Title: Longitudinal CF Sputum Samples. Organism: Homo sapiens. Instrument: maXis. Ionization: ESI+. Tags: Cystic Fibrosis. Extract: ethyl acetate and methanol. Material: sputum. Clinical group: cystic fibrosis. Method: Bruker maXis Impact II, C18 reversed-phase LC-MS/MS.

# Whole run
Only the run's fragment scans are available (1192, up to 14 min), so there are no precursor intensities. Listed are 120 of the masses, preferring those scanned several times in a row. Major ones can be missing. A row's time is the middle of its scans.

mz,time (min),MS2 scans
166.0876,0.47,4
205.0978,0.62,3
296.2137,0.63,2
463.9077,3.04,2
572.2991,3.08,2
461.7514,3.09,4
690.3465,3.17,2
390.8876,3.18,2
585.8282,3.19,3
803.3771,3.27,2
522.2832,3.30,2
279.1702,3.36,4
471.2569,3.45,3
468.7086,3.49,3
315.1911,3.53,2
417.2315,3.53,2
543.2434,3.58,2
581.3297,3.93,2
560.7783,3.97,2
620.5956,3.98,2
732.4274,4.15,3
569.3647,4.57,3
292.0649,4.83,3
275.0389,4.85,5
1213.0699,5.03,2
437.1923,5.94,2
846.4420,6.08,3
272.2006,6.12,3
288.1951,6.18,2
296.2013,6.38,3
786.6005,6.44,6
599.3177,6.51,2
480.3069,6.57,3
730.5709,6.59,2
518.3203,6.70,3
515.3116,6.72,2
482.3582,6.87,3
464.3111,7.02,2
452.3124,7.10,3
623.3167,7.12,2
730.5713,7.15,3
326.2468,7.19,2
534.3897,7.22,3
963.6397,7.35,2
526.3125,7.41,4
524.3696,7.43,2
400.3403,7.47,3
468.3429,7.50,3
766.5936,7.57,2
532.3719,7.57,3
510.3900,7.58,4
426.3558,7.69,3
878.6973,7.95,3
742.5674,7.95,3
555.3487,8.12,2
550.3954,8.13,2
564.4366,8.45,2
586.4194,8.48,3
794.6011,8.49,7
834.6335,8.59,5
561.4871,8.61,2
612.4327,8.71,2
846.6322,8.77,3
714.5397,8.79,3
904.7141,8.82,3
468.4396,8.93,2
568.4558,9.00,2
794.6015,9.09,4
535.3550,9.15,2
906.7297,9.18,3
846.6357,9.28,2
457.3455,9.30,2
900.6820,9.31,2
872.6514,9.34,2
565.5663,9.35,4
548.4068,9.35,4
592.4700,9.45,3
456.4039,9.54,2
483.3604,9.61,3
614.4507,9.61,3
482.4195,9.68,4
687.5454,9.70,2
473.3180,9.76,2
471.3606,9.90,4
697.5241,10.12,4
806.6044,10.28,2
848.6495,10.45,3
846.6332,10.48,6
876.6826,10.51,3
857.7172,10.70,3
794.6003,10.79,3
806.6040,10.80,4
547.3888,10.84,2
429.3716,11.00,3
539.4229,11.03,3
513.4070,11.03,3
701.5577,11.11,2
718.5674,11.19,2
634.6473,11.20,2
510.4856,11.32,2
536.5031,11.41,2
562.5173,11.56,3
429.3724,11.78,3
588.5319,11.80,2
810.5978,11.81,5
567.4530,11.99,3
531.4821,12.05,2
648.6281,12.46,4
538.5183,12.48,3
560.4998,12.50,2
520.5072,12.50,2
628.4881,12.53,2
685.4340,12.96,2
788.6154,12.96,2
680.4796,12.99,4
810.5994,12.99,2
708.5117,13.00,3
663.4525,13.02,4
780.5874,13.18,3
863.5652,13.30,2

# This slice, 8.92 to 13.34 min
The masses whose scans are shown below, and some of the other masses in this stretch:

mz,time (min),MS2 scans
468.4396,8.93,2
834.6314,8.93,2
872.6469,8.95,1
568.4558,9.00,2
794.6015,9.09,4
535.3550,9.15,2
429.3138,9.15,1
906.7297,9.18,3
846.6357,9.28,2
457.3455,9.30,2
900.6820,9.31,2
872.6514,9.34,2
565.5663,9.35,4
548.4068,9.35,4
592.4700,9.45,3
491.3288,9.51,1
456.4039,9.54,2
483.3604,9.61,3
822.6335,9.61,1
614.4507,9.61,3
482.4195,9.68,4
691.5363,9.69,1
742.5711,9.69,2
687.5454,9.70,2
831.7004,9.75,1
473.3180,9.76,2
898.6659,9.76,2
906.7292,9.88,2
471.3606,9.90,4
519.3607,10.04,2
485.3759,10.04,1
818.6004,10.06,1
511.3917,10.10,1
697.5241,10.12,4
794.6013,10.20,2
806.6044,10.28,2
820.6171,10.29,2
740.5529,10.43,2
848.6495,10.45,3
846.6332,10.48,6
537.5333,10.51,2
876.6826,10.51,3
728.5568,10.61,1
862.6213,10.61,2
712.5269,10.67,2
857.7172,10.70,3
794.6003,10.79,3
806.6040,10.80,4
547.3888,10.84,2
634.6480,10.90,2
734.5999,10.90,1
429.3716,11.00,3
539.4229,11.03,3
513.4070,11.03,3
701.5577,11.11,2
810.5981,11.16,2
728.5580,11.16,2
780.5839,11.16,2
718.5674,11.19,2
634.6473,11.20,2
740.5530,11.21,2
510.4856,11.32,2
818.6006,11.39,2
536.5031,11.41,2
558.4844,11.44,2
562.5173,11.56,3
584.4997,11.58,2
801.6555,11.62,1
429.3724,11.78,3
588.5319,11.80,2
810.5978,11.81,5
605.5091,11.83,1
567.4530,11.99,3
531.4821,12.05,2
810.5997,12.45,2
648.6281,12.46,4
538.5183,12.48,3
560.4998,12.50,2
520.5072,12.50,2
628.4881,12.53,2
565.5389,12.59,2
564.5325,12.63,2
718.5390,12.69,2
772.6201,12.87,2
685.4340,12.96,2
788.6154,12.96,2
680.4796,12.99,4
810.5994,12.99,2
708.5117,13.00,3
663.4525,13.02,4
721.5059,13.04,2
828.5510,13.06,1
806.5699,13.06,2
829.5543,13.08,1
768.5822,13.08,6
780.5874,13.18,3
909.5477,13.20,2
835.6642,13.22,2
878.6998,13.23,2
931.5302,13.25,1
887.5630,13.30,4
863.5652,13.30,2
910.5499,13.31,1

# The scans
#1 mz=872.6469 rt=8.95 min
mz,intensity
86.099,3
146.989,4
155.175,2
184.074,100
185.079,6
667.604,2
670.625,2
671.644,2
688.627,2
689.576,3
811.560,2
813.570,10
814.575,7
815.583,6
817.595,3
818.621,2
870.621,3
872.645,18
[M+H]+ of PC O-44:8, C52H90NO7P (rule-based lipid annotation). Only the total of carbons and double bonds is known.
Assigned peaks: 814.575 = C48H81NO7P+ (loss of C4H10) | 872.645 = C52H91NO7P+ (precursor)

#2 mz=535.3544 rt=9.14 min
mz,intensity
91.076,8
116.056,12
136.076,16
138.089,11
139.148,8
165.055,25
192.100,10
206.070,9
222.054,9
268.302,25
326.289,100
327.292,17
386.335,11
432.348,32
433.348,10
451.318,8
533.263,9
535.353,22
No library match. No formula scored well. Low-mass fragments fit 139.148 C10H19+, 91.076 C4H11O2+.

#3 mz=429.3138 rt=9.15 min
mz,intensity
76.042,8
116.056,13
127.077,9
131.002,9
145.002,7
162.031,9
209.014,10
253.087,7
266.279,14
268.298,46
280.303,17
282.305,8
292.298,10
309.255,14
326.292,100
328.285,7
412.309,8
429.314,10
C23H45N2O3S+; most likely C23H44N2O3S as [M+H]+. No structure assigned. Class: Carboxylic acids and derivatives. A better scan would help confirm this.
Assigned peaks: 309.255 = C18H33N2O2+ (loss of C5H12OS) | 328.285 = C19H38NO3+ (loss of C4H7NS) | 429.314 = C23H45N2O3S+ (precursor)
Structure candidates for C23H44N2O3S [M+H]+, most likely first: CCCCCCCCCCCCCCCCCC1NC(C(=O)NCC(=O)O)CS1 (in silico): 8% | CCCCCCCCC=CCCCCCCCCNC(CS)C(=O)NCC(=O)O (in silico): 5% | something else: 87%

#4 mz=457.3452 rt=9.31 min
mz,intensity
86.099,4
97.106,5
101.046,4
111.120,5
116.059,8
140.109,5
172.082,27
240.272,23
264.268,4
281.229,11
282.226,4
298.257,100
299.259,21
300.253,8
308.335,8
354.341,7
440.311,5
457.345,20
C25H49N2O3S+; most likely C25H48N2O3S as [M+H]+. No structure assigned. Class: Carboxylic acids and derivatives.
Assigned peaks: 281.229 = C18H33S+ (loss of C7H16N2O3) | 282.226 = C17H32NS+ (loss of C8H17NO3) | 298.257 = C18H36NS+ (loss of C7H13NO3) | 300.253 = C17H34NO3+ (loss of C8H15NS) | 457.345 = C25H49N2O3S+ (precursor)

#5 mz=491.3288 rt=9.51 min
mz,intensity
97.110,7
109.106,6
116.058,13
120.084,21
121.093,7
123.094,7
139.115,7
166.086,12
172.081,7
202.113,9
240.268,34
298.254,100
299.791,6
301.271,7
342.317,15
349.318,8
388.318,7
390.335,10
C28H47N2O3S+; most likely C28H46N2O3S as [M+H]+. No structure assigned. Class: Carboxylic acids and derivatives. A better scan would help confirm this.
Assigned peaks: 120.084 = C5H14NS+ | 166.086 = C9H12NO2+ | 240.268 = C16H34N+ | 298.254 = C21H32N+ (loss of C7H15NO3S) | 342.317 = C24H40N+ (loss of C4H7NO3S) | 390.335 = C25H44NO2+ (loss of C3H3NOS)
Structure candidates for C28H46N2O3S [M+H]+, most likely first: CCCCCCCCCCCCCCCC1NC(C(=O)NC(Cc2ccccc2)C(=O)O)CS1 (in silico): 17% | something else: 83%

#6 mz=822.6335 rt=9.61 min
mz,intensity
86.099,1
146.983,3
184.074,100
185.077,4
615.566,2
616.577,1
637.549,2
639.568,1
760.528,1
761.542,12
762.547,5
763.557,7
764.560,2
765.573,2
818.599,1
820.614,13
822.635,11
C48H89NO7P+; most likely C48H88NO7P as [M+H]+. No structure assigned. A better scan would help confirm this.

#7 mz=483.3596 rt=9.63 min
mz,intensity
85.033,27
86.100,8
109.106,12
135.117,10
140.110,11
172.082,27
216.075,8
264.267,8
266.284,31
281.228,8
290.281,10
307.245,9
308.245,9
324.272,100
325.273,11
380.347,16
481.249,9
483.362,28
C27H51N2O3S+; most likely C27H50N2O3S as [M+H]+. No structure assigned. Class: Carboxylic acids and derivatives.
Assigned peaks: 135.117 = C10H15+ | 266.284 = C18H36N+ | 281.228 = C18H33S+ | 307.245 = C20H35S+ (loss of C7H16N2O3) | 324.272 = C20H38NS+ (loss of C7H13NO3) | 483.362 = C27H51N2O3S+ (precursor)

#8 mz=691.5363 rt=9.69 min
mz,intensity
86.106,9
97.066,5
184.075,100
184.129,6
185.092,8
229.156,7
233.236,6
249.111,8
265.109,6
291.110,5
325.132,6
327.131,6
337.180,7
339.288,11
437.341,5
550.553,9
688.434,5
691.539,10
A weak lead: SM 32:1;O3, C37H75N2O7P, [M+H]+.
Assigned peaks: 97.066 = C6H9O+ | 185.092 = C8H13N2O3+ | 229.156 = C11H21N2O3+ | 249.111 = C14H17O4+ | 291.110 = C11H20N2O5P+ | 339.288 = C21H39O3+ | 437.341 = C23H50O5P+ | 550.553 = C36H72NO2+ (loss of CH4NO5P) | 691.539 = C37H76N2O7P+ (precursor)

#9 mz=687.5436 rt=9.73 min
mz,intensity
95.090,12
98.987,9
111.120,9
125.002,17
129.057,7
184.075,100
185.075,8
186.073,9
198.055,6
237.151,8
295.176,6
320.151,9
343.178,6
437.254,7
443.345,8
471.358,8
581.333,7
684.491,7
Fragments are those of a sphingomyelin. Mass fits SM 33:2;O2, C38H75N2O6P, as [M+H]+.
Assigned peaks: 198.055 = C12H8NO2+ | 343.178 = C16H28N2O4P+

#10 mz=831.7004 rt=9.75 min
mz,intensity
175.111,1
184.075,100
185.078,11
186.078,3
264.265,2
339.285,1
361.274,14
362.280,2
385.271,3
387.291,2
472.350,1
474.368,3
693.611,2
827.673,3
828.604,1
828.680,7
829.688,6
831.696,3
Probably PC O-40:1, C48H96NO7P, as [M+H]+. The selected precursor is its M+1 isotope peak.

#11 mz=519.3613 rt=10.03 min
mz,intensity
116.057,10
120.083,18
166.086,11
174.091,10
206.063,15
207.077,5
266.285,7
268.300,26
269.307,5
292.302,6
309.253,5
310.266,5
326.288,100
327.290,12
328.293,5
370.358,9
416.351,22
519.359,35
C30H51N2O3S+; most likely C30H50N2O3S as [M+H]+. No structure assigned. Class: Carboxylic acids and derivatives.
Assigned peaks: 166.086 = C9H12NO2+ | 174.091 = C11H12NO+ | 206.063 = C11H12NOS+ | 207.077 = C10H11N2O3+ | 266.285 = C18H36N+ | 268.300 = C18H38N+ | 292.302 = C20H38N+ | 309.253 = C18H33N2O2+ | 326.288 = C20H40NS+ (loss of C10H11NO3) | 416.351 = C27H46NO2+ (loss of C3H5NOS) | 519.359 = C30H51N2O3S+ (precursor)
Structure candidates for C30H50N2O3S [M+H]+, most likely first: CCCCCCCCC=CCCCCCCCCNC(CS)C(=O)NC(Cc1ccccc1)C(=O)O (in silico): 21% | something else: 79%

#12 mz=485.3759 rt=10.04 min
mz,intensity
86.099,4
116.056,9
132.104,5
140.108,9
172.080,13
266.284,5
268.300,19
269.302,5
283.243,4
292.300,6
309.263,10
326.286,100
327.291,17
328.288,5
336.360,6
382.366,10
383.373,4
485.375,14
C27H53N2O3S+; most likely C27H52N2O3S as [M+H]+. No structure assigned. Class: Carboxylic acids and derivatives.
Assigned peaks: 140.108 = C8H14NO+ | 172.080 = C8H14NOS+ | 266.284 = C18H36N+ | 268.300 = C18H38N+ | 292.300 = C20H38N+ (loss of C7H15NO3S) | 309.263 = C20H37S+ (loss of C7H16N2O3) | 326.286 = C20H40NS+ (loss of C7H13NO3) | 485.375 = C27H53N2O3S+ (precursor)

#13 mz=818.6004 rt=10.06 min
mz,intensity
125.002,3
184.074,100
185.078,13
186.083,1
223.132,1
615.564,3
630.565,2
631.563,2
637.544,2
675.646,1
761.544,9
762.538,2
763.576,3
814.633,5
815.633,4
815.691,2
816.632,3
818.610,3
ether phosphatidylcholine; PC O-40:7; C48H84NO7P; [M+H]+.
Assigned peaks: 761.544 = C45H78O7P+ (loss of C3H7N) | 818.610 = C48H85NO7P+ (precursor)

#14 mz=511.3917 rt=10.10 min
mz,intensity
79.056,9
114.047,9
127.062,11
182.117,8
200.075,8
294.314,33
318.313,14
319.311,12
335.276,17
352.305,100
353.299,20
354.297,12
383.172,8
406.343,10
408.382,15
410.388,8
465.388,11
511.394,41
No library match. Formula candidates: C29H55N2O3S+, score 0.15. Neutral losses: CH2O2 to 465.388.

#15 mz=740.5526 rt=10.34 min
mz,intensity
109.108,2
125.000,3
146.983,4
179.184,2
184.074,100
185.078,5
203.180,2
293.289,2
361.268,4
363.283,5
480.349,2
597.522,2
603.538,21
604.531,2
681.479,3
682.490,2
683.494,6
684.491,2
Ion formula C40H80NNaO7P+; adduct and structure open. Class: Glycerophospholipids.
Assigned peaks: 146.983 = C2H5NaO4P+ | 603.538 = C39H71O4+

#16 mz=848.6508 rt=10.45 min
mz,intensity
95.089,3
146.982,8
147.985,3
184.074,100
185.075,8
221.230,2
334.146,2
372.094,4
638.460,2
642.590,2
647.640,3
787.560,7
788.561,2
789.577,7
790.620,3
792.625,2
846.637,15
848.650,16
A weak lead: PC O-42:6, C50H90NO7P, [M+H]+. A better scan would help confirm this.
Assigned peaks: 789.577 = C47H82O7P+ (loss of C3H9N) | 848.650 = C50H91NO7P+ (precursor)

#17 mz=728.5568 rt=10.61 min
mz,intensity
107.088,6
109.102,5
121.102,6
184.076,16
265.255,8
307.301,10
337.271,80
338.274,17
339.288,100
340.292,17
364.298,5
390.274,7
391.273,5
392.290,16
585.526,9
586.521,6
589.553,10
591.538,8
Lipid PE O-36:3 (C41H78NO7P, [M+H]+); chains and positions are not fixed.
Assigned peaks: 109.102 = C8H13+ | 121.102 = C9H13+ | 307.301 = C21H39O+ | 339.288 = C21H39O3+ | 392.290 = C20H43NO4P+ | 585.526 = C39H69O3+ | 586.521 = C38H68NO3+ | 589.553 = C39H73O3+ (loss of C2H6NO4P) | 591.538 = C38H71O4+ (loss of C3H8NO3P)

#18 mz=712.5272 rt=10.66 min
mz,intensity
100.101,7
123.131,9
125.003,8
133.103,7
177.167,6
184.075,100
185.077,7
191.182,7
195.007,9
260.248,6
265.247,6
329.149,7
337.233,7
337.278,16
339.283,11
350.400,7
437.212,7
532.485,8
[M+H]+ of PC O-32:4, C40H74NO7P (rule-based lipid annotation). Only the total of carbons and double bonds is known.
Assigned peaks: 337.278 = C24H35N+•

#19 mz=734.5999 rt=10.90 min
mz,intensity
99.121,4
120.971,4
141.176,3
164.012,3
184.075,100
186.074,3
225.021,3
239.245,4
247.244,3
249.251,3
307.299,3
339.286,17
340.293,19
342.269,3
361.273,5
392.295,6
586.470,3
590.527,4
Level 3: PC O-33:0 | C41H84NO7P | [M+H]+.
Assigned peaks: 361.273 = C23H37O3+ | 590.527 = C34H73NO4P+ (loss of C7H12O3)

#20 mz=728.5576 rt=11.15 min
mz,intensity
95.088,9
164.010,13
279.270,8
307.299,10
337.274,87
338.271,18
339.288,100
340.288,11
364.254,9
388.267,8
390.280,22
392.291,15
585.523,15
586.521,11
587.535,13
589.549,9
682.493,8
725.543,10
C41H79NO7P+; most likely C41H78NO7P as [M+H]+. No structure assigned. Class: Glycerophospholipids.
Assigned peaks: 279.270 = C19H35O+ | 307.299 = C21H39O+ | 337.274 = C21H37O3+ | 338.271 = C20H36NO3+ | 339.288 = C21H39O3+ | 392.291 = C20H43NO4P+ | 585.523 = C39H69O3+ | 586.521 = C38H68NO3+

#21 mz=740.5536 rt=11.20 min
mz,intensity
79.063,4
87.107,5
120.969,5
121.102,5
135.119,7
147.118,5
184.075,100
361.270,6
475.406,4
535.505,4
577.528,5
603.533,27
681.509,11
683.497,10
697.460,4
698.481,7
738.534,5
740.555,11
Lipid: PC O-34:4 (C42H78NO7P, [M+H]+). Sum composition; the individual chains are not resolved.
Assigned peaks: 120.969 = C2H2O4P+ | 121.102 = C9H13+ | 147.118 = C11H15+ | 603.533 = C39H71O4+ (loss of C3H8NO3P) | 681.509 = C39H72NO6P+• | 740.555 = C42H79NO7P+ (precursor)

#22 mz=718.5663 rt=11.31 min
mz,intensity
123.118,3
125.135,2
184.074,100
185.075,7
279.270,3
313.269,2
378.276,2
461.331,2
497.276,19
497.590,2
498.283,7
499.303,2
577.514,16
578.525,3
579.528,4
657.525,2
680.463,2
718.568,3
Probably PC O-32:1, C40H80NO7P, as [M+H]+. A better scan would help confirm this.

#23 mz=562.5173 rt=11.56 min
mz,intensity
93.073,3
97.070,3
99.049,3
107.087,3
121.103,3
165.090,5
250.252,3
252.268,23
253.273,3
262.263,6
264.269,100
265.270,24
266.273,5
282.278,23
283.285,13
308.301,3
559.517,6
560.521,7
The fragments point to ceramide: Cer 18:1;O2/18:2, C36H67NO3, [M+H]+. Double-bond positions are not determined.
Assigned peaks: 252.268 = C17H34N+ | 264.269 = C18H34N+

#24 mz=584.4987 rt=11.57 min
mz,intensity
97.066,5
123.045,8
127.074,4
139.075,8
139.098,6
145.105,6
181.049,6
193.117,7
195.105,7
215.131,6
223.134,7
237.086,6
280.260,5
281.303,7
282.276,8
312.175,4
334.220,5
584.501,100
Comes out with scan 23, and the two masses fit one molecule, C36H67NO3, as [M+H]+ there and [M+Na]+ here. That would make the ion C36H67NNaO3+.

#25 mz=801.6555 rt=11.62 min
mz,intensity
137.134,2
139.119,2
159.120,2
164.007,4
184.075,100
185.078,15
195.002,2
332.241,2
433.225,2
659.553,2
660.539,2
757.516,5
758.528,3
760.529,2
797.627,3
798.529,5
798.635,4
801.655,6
A weak lead: PC O-38:2, C46H90NO7P, [M+H]+. The selected precursor is its M+1 isotope peak.

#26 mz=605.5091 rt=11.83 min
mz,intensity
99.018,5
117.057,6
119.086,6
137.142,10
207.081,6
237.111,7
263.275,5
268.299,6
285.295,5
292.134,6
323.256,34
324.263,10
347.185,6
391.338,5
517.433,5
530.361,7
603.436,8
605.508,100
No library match. No formula scored well. Low-mass fragments fit 119.086 C9H11+.

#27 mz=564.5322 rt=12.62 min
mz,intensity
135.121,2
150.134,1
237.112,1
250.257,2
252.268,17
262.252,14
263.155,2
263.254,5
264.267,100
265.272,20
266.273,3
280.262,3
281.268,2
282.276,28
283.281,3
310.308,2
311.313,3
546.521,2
C36H70NO3+; most likely C36H69NO3 as [M+H]+. No structure assigned. A better scan would help confirm this.
Assigned peaks: 252.268 = C17H34N+ | 262.252 = C18H32N+ | 264.267 = C18H34N+

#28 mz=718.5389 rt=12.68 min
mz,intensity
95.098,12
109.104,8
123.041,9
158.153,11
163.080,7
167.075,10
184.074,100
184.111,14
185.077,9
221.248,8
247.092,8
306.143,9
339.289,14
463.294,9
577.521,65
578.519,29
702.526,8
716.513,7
Ion formula C39H77NO8P+; adduct and structure open. Class: Glycerophospholipids.
Assigned peaks: 184.111 = C6H19NO3P+ | 339.289 = C21H39O3+ | 577.521 = C37H69O4+ (loss of C2H8NO4P)

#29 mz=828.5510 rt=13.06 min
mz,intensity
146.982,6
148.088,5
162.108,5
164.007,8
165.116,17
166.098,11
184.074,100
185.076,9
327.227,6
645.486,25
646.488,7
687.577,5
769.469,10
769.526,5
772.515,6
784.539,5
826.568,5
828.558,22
Ion formula C46H80NNaO8P+; adduct and structure open. Class: Glycerophospholipids. This ion alone may not settle the call.
Assigned peaks: 146.982 = C2H5NaO4P+ | 164.007 = C2H8NNaO4P+ | 165.116 = C10H15NO+• | 828.558 = C46H80NNaO8P+ (precursor)

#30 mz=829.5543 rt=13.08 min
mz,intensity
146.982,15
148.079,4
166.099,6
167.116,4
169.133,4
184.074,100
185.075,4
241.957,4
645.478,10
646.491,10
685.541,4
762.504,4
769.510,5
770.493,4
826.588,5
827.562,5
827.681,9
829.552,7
A weak lead: PC 40:9, C48H78NO8P, [M+H]+. The selected precursor is its M+1 isotope peak.

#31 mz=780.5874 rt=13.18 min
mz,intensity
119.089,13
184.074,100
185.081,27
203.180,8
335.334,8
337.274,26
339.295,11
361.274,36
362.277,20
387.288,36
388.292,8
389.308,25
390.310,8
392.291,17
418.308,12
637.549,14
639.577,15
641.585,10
Ion formula probably C45H83NO7P+. Class: Glycerophospholipids.
Assigned peaks: 185.081 = C9H13O4+ | 203.180 = C15H23+ | 337.274 = C21H37O3+ | 361.274 = C23H37O3+ | 387.288 = C25H39O3+ | 392.291 = C20H43NO4P+ | 418.308 = C22H45NO4P+ | 641.585 = C43H77O3+ (loss of C2H6NO4P)

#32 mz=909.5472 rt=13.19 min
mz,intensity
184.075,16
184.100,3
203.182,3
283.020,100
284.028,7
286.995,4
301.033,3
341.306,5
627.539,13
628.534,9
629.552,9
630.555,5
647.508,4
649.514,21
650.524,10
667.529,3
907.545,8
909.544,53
A weak lead: PI 38:4, C47H83O13P, [M+Na]+.
Assigned peaks: 341.306 = C21H41O3+ | 627.539 = C41H71O4+ | 909.544 = C47H83NaO13P+ (precursor)

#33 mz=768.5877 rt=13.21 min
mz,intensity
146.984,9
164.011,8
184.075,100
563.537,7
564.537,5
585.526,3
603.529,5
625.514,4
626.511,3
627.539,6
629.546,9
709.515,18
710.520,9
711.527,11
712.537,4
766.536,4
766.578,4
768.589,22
Probably PC O-36:4, C44H82NO7P, as [M+H]+.
Assigned peaks: 146.984 = C4H4O4P+ | 164.011 = C4H7NO4P+ | 563.537 = C37H71O3+ | 564.537 = C36H70NO3+ | 627.539 = C41H71O4+ | 709.515 = C41H74O7P+ (loss of C3H9N) | 768.589 = C44H83NO7P+ (precursor)

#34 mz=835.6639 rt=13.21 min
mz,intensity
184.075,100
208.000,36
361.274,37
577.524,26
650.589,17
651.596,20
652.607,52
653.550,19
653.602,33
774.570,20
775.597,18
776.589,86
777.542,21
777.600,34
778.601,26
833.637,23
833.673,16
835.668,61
Ion formula probably C47H93N2NaO6P+. Class: Sphingolipids.
Assigned peaks: 652.607 = C44H78NO2+ | 775.597 = C45H85NaO6P+ (loss of C2H8N2) | 776.589 = C44H84NNaO6P+ (loss of C3H9N) | 835.668 = C47H93N2NaO6P+ (precursor)

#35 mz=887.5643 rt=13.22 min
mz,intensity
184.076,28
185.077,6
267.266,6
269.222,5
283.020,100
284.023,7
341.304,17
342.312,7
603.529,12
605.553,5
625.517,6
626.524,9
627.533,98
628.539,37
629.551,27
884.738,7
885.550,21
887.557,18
A weak lead: PI 36:1, C45H85O13P, [M+Na]+. A better scan would help confirm this.
Assigned peaks: 341.304 = C21H41O3+ | 605.553 = C39H73O4+

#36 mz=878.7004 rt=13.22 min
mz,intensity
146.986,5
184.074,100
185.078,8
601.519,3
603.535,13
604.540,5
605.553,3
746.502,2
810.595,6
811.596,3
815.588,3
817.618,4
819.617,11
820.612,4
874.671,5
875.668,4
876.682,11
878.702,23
C52H97NO7P+; most likely C52H96NO7P as [M+H]+. No structure assigned.
Assigned peaks: 603.535 = C39H71O4+ | 878.702 = C52H97NO7P+ (precursor)

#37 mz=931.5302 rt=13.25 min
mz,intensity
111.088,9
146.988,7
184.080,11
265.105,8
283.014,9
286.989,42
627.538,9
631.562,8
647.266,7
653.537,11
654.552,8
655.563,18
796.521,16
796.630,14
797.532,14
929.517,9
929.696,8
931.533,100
Comes out with scan 32, and together they fit one molecule, C47H83O13P, as [M+Na]+ there and [M+2Na-H]+ here. Without that clue: Ion formula probably C49H81NaO13P+.

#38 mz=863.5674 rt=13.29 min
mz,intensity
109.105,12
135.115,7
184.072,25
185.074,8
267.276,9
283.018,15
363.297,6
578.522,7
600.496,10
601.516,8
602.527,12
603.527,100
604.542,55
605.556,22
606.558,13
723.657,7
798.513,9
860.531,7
Probably PI 36:2, C45H83O13P, as [M+H]+. A better scan would help confirm this.
Assigned peaks: 602.527 = C39H70O4+• | 604.542 = C39H72O4+•

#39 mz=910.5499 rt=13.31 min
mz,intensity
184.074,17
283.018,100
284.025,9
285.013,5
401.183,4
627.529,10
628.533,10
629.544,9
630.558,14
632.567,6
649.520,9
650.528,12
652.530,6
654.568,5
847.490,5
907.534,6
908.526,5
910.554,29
A weak lead: PI 38:4, C47H83O13P, [M+Na]+. The selected precursor is its M+1 isotope peak.

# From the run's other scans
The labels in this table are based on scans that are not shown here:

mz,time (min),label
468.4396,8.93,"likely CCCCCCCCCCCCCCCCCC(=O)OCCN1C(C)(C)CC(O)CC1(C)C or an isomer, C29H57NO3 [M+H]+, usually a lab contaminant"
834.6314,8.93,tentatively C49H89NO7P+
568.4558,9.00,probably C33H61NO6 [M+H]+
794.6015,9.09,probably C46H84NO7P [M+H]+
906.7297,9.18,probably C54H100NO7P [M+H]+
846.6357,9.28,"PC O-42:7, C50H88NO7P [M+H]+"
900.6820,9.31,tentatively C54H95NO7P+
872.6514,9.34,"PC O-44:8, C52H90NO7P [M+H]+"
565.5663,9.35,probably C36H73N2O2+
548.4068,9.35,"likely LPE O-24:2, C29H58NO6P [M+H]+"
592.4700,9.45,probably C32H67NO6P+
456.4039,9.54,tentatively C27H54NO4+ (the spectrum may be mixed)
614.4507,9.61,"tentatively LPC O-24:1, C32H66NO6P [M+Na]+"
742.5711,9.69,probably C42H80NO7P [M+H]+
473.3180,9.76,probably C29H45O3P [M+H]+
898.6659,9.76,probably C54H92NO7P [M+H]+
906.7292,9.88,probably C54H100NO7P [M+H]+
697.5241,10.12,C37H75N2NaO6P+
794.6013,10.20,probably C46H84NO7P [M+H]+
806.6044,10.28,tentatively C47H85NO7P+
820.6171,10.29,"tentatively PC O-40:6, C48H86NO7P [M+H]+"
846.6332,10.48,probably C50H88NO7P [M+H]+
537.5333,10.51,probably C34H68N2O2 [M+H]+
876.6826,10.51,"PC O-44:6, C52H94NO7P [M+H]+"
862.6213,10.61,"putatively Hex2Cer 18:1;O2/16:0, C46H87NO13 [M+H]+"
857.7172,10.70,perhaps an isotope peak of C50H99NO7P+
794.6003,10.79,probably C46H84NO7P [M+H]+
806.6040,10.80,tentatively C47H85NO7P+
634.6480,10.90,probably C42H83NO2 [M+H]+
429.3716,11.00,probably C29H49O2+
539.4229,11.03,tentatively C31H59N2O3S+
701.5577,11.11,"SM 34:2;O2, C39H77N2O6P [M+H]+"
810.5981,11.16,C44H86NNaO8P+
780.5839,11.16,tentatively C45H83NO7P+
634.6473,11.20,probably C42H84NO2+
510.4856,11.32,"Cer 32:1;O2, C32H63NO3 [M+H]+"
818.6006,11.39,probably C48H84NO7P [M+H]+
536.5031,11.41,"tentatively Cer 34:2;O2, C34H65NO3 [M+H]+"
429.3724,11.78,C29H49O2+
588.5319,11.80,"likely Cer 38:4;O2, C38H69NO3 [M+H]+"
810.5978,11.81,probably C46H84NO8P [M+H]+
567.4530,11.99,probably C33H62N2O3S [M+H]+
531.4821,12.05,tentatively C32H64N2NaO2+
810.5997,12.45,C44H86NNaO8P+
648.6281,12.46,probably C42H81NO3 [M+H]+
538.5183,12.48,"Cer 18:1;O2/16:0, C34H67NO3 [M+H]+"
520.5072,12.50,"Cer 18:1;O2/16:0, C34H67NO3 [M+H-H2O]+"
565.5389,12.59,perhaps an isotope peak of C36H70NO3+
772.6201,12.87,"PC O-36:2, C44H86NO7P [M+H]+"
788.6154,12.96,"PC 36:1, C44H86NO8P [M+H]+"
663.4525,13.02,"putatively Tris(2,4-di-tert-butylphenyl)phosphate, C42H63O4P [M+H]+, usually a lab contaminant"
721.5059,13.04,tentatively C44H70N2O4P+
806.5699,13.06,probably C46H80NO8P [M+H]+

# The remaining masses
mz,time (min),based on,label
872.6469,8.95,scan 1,"PC O-44:8, C52H90NO7P [M+H]+"
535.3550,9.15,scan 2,unassigned
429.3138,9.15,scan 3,probably C23H44N2O3S [M+H]+
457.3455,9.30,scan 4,probably C25H48N2O3S [M+H]+
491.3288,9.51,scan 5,probably C28H46N2O3S [M+H]+
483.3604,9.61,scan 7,probably C27H50N2O3S [M+H]+
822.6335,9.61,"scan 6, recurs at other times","probably C48H88NO7P [M+H]+ (perhaps background, or a peak's tail)"
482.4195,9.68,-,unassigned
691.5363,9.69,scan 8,"tentatively SM 32:1;O3, C37H75N2O7P [M+H]+"
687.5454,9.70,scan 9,"SM 33:2;O2, C38H75N2O6P [M+H]+"
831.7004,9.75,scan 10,perhaps an isotope peak of C48H97NO7P+
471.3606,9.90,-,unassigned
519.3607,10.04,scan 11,probably C30H50N2O3S [M+H]+
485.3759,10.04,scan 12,probably C27H52N2O3S [M+H]+
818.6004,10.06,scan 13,"PC O-40:7, C48H84NO7P [M+H]+"
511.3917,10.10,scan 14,unassigned
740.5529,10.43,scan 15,C40H80NNaO7P+
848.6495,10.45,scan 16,"tentatively PC O-42:6, C50H90NO7P [M+H]+"
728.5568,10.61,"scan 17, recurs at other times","PE O-36:3, C41H78NO7P [M+H]+ (perhaps background, or a peak's tail)"
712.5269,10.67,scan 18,"PC O-32:4, C40H74NO7P [M+H]+"
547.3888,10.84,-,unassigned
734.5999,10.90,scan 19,"PC O-33:0, C41H84NO7P [M+H]+"
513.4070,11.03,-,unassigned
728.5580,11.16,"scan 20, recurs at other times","probably C41H78NO7P [M+H]+ (perhaps background, or a peak's tail)"
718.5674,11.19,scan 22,"likely PC O-32:1, C40H80NO7P [M+H]+"
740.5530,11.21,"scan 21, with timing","PC O-34:4, C42H78NO7P [M+H]+, though it may just be [M+Na]+ of the molecule that gives 718.5674 (likely PC O-32:1)"
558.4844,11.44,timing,probably [M+Na]+ of the molecule that gives 536.5031 (tentatively Cer 34:2;O2)
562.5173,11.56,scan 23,"Cer 18:1;O2/18:2, C36H67NO3 [M+H]+"
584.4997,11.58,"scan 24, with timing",probably [M+Na]+ of the molecule that gives 562.5173 (Cer 18:1;O2/18:2)
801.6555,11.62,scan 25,perhaps an isotope peak of C46H91NO7P+
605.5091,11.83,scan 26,unassigned
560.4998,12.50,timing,probably [M+Na]+ of the molecule that gives 538.5183 (Cer 18:1;O2/16:0)
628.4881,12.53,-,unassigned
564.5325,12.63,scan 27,probably C36H69NO3 [M+H]+
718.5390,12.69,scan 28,C39H77NO8P+
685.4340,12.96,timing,"probably [M+Na]+ of the molecule that gives 663.4525 (putatively Tris(2,4-di-tert-butylphenyl)phosphate), usually a lab contaminant"
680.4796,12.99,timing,"probably [M+NH4]+ of the molecule that gives 663.4525 (putatively Tris(2,4-di-tert-butylphenyl)phosphate), usually a lab contaminant"
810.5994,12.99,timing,probably [M+Na]+ of the molecule that gives 788.6154 (PC 36:1)
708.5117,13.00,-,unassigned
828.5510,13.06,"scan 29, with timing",probably [M+Na]+ of the molecule that gives 806.5699 (C46H80NO8P)
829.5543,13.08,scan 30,perhaps an isotope peak of C48H79NO8P+
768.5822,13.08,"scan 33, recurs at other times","likely PC O-36:4, C44H82NO7P [M+H]+ (perhaps background, or a peak's tail)"
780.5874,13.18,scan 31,tentatively C45H83NO7P+
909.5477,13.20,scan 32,"tentatively PI 38:4, C47H83O13P [M+Na]+"
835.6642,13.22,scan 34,tentatively C47H93N2NaO6P+
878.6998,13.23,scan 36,probably C52H96NO7P [M+H]+
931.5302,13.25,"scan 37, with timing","tentatively C49H81NaO13P+, though it may just be [M+2Na-H]+ of the molecule that gives 909.5477 (tentatively PI 38:4)"
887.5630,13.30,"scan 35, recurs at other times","tentatively PI 36:1, C45H85O13P [M+Na]+ (perhaps background, or a peak's tail)"
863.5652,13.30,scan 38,"likely PI 36:2, C45H83O13P [M+H]+"
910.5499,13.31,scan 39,perhaps an isotope peak of C47H83NaO13P+

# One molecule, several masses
- At 11.41 min, 2 masses probably come from one molecule, tentatively Cer 34:2;O2 (C34H65NO3): 536.5031 [M+H]+ and 558.4844 [M+Na]+.
- At 11.56 min, 2 masses probably come from one molecule, Cer 18:1;O2/18:2 (C36H67NO3): 562.5173 [M+H]+ and 584.4997 [M+Na]+.
- At 12.48 min, 2 masses probably come from one molecule, Cer 18:1;O2/16:0 (C34H67NO3): 538.5183 [M+H]+ and 560.4998 [M+Na]+.
- At 12.96 min, 2 masses probably come from one molecule, PC 36:1 (C44H86NO8P): 788.6154 [M+H]+ and 810.5994 [M+Na]+.
- At 13.02 min, 3 masses probably come from one molecule, putatively Tris(2,4-di-tert-butylphenyl)phosphate (C42H63O4P), usually a lab contaminant: 663.4525 [M+H]+, 685.4340 [M+Na]+ and 680.4796 [M+NH4]+.
- At 13.06 min, 2 masses probably come from one molecule, C46H80NO8P: 806.5699 [M+H]+ and 828.5510 [M+Na]+.